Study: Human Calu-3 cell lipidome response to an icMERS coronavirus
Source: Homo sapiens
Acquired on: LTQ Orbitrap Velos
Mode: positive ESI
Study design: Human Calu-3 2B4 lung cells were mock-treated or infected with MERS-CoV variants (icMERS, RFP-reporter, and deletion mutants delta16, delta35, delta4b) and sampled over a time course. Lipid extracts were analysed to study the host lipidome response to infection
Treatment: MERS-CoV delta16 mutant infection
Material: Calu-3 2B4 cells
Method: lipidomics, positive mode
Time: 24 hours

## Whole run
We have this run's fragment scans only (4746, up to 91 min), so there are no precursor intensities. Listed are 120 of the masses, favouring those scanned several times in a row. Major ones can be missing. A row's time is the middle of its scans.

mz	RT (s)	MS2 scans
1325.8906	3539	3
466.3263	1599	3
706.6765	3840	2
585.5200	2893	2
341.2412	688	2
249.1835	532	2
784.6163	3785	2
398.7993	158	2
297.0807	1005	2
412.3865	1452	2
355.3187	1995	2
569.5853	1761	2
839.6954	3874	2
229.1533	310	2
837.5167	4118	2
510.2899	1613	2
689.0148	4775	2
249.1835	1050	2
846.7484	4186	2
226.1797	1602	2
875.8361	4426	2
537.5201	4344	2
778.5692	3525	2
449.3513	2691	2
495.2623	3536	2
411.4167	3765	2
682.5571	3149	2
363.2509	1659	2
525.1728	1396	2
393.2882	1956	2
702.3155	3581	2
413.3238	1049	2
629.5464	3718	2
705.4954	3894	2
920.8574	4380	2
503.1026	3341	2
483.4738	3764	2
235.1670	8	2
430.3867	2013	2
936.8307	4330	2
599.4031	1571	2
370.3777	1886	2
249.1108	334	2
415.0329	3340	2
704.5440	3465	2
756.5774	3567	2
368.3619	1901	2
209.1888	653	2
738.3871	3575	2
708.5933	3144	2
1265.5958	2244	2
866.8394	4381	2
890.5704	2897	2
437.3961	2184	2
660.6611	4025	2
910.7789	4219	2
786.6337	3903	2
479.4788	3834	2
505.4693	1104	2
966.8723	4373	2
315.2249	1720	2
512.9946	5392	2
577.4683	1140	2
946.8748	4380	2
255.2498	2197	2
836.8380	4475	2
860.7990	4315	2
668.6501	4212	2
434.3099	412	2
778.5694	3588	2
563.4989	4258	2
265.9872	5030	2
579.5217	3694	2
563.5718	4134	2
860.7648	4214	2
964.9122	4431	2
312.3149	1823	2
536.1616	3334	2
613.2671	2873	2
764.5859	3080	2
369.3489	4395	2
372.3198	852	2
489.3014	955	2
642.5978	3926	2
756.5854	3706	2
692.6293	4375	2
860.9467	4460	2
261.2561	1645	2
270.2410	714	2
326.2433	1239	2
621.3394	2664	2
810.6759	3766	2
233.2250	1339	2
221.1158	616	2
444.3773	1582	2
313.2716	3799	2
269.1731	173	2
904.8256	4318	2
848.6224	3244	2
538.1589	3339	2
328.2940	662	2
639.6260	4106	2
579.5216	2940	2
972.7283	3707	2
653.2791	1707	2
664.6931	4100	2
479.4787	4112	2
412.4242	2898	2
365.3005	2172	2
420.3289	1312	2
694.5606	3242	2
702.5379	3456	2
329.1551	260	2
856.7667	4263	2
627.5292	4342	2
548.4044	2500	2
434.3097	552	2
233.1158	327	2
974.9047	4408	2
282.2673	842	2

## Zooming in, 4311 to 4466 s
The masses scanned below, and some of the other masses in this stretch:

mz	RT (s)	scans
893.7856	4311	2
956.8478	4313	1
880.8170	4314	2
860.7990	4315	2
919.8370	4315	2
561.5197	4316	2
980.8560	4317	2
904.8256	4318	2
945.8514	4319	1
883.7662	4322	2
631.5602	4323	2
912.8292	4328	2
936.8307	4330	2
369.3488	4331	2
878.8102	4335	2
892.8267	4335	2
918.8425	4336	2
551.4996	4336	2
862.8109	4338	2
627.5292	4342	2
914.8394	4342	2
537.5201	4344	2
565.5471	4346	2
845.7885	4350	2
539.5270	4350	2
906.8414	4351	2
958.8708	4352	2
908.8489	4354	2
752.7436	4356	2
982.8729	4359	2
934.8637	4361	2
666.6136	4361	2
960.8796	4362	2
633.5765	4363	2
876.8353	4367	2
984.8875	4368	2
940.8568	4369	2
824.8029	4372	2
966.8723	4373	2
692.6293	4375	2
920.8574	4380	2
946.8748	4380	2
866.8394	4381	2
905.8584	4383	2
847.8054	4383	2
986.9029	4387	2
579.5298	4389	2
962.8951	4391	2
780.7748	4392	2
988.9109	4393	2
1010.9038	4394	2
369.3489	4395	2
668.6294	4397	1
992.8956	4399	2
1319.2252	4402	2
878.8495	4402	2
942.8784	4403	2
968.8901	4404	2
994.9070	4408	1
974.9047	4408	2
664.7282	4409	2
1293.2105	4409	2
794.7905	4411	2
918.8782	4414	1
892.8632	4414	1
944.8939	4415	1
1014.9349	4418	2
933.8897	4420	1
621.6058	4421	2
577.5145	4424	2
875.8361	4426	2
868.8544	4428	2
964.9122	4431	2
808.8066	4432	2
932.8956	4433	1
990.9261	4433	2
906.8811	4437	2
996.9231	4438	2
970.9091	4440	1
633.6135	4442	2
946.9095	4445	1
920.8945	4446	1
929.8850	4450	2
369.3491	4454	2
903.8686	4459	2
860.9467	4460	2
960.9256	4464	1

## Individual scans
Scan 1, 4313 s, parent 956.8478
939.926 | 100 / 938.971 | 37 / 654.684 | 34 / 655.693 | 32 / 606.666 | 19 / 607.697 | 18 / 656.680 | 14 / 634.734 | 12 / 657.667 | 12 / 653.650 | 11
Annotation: Ion formula probably C61H112NO6+. What was isolated is the M+2 isotope of that ion.

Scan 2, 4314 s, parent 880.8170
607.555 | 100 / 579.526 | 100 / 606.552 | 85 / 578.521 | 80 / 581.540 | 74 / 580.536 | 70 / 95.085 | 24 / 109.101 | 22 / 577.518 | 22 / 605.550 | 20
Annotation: Ion formula probably C55H108NO6+. What was isolated is the M+2 isotope of that ion.

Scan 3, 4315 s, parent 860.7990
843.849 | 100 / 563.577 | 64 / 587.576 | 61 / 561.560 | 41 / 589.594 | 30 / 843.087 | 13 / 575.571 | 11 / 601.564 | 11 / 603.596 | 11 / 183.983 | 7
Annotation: Ion formula probably C55H106NO5+. This scan alone may not settle the call.

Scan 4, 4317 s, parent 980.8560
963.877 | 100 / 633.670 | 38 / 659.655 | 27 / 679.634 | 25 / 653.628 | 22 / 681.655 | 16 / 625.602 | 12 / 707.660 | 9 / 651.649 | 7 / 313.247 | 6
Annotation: Ion formula probably C63H114NO6+. This scan alone may not settle the call.

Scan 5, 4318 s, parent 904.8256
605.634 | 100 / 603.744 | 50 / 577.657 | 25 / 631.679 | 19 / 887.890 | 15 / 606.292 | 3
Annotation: Ion formula probably C57H110NO6+. This scan alone may not settle the call.

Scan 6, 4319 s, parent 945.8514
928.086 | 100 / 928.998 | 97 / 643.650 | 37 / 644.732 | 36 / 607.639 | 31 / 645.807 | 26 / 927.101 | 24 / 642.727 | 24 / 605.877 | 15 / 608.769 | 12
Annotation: The ion is C59H113N2O6+. Another ion of the same compound would help confirm this.

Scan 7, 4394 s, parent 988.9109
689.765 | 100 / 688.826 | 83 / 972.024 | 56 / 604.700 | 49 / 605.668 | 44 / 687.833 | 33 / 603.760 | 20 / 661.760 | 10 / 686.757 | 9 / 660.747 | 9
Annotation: Ion formula probably C63H120NO6+. What was isolated is the M+2 isotope of that ion.

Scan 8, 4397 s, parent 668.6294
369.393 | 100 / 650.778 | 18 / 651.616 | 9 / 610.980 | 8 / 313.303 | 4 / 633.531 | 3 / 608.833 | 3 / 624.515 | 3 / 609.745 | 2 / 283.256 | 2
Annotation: The ion is C45H82NO2+. This scan alone may not settle the call.

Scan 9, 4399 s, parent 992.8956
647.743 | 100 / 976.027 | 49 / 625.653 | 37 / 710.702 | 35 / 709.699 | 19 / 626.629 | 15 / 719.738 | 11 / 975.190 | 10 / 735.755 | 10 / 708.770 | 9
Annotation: Ion formula probably C65H118NO5+. This scan alone may not settle the call. (p = 0.72).
Peaks:
647.743 = C46H95+
710.702 = C45H92NO4+
719.738 = C52H95+
735.755 = C49H99O3+

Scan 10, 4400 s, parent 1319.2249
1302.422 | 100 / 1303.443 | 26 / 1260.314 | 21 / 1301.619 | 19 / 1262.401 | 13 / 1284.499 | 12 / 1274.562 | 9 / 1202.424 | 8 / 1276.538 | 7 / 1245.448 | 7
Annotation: Ion formula probably C90H160NO4+. Another ion of the same compound would help confirm this. Some main peaks are unassigned, so the spectrum may be mixed.

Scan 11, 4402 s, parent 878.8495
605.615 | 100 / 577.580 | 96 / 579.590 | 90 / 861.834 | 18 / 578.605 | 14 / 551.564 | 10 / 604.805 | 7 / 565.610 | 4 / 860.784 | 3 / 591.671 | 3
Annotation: Ion formula probably C56H112NO5+. This scan alone may not settle the call.

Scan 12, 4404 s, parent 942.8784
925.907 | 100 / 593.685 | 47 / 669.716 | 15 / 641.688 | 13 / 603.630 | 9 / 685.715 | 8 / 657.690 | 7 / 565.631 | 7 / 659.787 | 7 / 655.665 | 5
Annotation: Ion formula probably C61H116NO5+. This scan alone may not settle the call.

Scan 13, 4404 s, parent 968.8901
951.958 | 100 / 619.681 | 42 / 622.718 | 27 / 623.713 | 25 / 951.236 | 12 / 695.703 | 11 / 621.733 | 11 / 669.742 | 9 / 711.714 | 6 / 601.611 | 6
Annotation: Ion formula probably C63H118NO5+. This scan alone may not settle the call.

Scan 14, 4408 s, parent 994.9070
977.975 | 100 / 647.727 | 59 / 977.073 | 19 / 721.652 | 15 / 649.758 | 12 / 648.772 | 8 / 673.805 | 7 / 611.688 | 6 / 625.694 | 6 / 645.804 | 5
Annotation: Ion formula probably C65H120NO5+. Another ion of the same compound would help confirm this.

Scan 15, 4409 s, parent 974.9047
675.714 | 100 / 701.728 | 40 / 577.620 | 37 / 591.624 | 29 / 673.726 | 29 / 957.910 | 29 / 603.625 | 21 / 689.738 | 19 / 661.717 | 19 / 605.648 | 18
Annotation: Ion formula probably C62H120NO6+.

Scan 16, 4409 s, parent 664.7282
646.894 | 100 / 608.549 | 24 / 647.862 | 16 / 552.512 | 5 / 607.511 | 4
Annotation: Reads as inorganic or metal-containing ion. (p = 0.80)

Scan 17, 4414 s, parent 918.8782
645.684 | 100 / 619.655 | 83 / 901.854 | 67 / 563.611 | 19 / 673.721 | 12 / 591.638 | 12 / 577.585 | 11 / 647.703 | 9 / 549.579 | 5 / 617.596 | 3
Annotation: Ion formula probably C59H116NO5+. This scan alone may not settle the call.

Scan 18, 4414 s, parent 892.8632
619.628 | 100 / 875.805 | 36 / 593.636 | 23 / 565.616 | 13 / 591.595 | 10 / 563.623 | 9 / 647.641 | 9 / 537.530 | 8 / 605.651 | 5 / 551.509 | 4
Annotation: The ion is C57H114NO5+. This scan alone may not settle the call.

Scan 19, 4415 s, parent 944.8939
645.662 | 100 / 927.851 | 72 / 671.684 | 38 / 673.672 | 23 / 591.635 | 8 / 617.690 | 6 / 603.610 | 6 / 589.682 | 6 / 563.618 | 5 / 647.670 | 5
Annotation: Ion formula probably C61H118NO5+. This scan alone may not settle the call.

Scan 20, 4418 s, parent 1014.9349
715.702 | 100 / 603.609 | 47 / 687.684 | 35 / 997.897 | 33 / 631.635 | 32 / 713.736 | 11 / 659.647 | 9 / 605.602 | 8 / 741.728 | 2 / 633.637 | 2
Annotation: Ion formula probably C65H124NO6+.

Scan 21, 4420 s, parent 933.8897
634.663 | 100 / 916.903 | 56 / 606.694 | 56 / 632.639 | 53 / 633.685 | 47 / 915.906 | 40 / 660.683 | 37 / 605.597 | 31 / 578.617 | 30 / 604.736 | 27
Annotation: Ion formula probably C59H117N2O5+. This scan alone may not settle the call.

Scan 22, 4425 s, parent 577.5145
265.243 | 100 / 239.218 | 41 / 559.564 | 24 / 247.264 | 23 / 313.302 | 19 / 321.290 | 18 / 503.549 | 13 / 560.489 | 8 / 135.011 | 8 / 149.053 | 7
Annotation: The ion is C37H69O4+. This scan alone may not settle the call.

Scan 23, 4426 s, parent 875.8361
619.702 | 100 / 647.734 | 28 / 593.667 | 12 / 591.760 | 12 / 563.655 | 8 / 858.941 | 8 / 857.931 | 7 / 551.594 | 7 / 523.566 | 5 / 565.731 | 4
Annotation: The ion is C57H111O5+. This scan alone may not settle the call.

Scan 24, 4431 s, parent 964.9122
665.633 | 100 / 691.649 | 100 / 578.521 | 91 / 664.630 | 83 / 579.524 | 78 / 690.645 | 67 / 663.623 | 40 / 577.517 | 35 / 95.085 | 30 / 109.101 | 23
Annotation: Fragments with one fitting formula: 109.101 C8H13+, 95.085 C7H11+. No confident formula. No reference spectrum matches.

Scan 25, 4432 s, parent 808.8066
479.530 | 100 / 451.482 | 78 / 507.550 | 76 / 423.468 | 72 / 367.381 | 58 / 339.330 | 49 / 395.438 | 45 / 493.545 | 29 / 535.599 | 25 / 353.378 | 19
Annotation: Ion formula probably C52H106NO4+. This scan alone may not settle the call.

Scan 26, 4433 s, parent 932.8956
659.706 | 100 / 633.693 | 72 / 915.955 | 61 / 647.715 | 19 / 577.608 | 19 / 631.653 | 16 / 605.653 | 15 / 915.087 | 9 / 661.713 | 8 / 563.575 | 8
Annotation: Ion formula probably C60H118NO5+. This scan alone may not settle the call.

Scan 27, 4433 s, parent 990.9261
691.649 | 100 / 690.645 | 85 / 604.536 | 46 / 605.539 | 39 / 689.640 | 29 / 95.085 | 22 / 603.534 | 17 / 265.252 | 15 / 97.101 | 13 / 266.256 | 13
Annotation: Fragments with one fitting formula: 97.101 C7H13+, 95.085 C7H11+. No confident formula. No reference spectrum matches.

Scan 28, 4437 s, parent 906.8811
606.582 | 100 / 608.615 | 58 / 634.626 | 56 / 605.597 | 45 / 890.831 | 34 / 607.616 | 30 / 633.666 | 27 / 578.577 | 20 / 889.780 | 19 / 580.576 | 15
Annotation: Ion formula probably C58H116NO5+. This scan alone may not settle the call.

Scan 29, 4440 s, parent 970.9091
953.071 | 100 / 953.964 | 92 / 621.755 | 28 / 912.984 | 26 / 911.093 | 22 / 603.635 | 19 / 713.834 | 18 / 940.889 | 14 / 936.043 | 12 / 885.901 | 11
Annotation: Ion formula probably C63H120NO5+. This scan alone may not settle the call.

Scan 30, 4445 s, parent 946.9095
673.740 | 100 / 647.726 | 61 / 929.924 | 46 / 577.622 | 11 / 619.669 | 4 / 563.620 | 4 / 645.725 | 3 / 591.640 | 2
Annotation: Ion formula probably C61H120NO5+. This scan alone may not settle the call.

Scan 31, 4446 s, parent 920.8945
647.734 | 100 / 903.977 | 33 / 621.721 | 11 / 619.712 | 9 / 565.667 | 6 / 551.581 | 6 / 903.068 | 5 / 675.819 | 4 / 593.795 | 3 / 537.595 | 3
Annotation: Ion formula probably C59H118NO5+. This scan alone may not settle the call.

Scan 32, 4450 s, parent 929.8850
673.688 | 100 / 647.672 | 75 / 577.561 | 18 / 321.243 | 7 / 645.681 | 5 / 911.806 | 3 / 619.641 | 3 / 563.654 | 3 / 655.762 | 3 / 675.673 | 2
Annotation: Ion formula probably C61H117O5+. This scan alone may not settle the call.

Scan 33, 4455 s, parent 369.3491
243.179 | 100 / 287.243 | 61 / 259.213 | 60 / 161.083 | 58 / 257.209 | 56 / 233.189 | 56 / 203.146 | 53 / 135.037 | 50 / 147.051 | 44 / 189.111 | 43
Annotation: The ion is C27H45+. This scan alone may not settle the call. Some main peaks are unassigned, so the spectrum may be mixed.

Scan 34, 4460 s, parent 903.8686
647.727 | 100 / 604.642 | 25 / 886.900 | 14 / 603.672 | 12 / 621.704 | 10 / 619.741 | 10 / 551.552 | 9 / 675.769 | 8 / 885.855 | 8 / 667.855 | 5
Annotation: Ion formula probably C59H115O5+.

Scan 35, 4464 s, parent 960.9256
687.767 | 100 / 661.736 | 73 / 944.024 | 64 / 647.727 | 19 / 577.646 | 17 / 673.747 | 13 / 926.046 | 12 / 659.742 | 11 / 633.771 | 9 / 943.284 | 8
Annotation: Ion formula probably C62H122NO5+. This scan alone may not settle the call.

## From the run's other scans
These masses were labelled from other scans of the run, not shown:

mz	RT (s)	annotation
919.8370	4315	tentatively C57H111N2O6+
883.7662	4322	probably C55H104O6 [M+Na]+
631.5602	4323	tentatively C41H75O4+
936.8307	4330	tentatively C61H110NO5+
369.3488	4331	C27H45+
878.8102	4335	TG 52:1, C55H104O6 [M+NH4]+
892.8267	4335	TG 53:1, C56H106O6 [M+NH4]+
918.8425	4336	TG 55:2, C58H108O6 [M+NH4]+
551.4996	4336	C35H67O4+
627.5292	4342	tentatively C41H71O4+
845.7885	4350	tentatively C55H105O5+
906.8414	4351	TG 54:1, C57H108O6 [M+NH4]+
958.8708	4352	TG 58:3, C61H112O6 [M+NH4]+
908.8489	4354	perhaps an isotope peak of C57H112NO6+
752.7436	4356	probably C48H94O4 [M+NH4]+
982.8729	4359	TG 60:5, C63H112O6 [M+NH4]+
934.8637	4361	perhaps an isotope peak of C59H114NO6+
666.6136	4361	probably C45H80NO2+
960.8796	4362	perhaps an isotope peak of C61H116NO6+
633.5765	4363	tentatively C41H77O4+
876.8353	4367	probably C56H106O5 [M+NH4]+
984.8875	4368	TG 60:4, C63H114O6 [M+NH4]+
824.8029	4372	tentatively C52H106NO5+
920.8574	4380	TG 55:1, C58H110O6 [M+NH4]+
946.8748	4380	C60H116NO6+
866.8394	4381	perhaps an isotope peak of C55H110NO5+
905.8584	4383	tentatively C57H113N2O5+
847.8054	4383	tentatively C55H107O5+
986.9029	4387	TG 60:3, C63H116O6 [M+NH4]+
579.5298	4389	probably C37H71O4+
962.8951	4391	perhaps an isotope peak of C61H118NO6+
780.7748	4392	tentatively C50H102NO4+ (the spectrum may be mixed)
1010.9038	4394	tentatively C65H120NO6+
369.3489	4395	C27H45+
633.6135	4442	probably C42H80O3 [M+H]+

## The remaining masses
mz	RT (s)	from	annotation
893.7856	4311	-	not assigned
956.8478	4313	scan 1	perhaps an isotope peak of C61H112NO6+
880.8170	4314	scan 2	perhaps an isotope peak of C55H108NO6+
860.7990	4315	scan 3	tentatively C55H106NO5+
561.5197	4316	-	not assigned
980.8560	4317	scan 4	tentatively C63H114NO6+
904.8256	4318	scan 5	tentatively C57H110NO6+
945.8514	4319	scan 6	probably C59H113N2O6+
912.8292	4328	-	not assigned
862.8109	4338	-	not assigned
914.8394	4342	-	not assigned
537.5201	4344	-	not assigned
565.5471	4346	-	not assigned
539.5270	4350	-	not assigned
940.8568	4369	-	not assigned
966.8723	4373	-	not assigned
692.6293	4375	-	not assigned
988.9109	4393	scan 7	perhaps an isotope peak of C63H120NO6+
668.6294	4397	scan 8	probably C45H82NO2+
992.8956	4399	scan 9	tentatively C65H118NO5+
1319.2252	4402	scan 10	tentatively C90H160NO4+ (the spectrum may be mixed)
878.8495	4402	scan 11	tentatively C56H112NO5+
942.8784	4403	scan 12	tentatively C61H116NO5+
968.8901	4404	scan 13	tentatively C63H118NO5+
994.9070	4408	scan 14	tentatively C65H120NO5+
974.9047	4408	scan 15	tentatively C62H120NO6+
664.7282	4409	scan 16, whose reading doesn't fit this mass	not assigned
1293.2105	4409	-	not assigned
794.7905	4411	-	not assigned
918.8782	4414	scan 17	tentatively C59H116NO5+
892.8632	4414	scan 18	probably C57H114NO5+
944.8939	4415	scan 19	tentatively C61H118NO5+
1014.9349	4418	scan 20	tentatively C65H124NO6+
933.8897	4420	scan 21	tentatively C59H117N2O5+
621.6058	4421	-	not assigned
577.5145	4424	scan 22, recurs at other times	probably C37H69O4+ (perhaps background, or a peak's tail)
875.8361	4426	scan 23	probably C57H111O5+
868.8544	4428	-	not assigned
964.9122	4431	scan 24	not assigned
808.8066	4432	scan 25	tentatively C52H106NO4+
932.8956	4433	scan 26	tentatively C60H118NO5+
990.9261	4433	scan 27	not assigned
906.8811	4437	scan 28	tentatively C58H116NO5+
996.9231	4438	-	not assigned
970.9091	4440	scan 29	tentatively C63H120NO5+
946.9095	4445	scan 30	tentatively C61H120NO5+
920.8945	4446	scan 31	tentatively C59H118NO5+
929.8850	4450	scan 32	tentatively C61H117O5+
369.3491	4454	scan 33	probably C27H45+ (the spectrum may be mixed)
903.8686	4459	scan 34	tentatively C59H115O5+
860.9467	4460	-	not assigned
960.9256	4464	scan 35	tentatively C62H122NO5+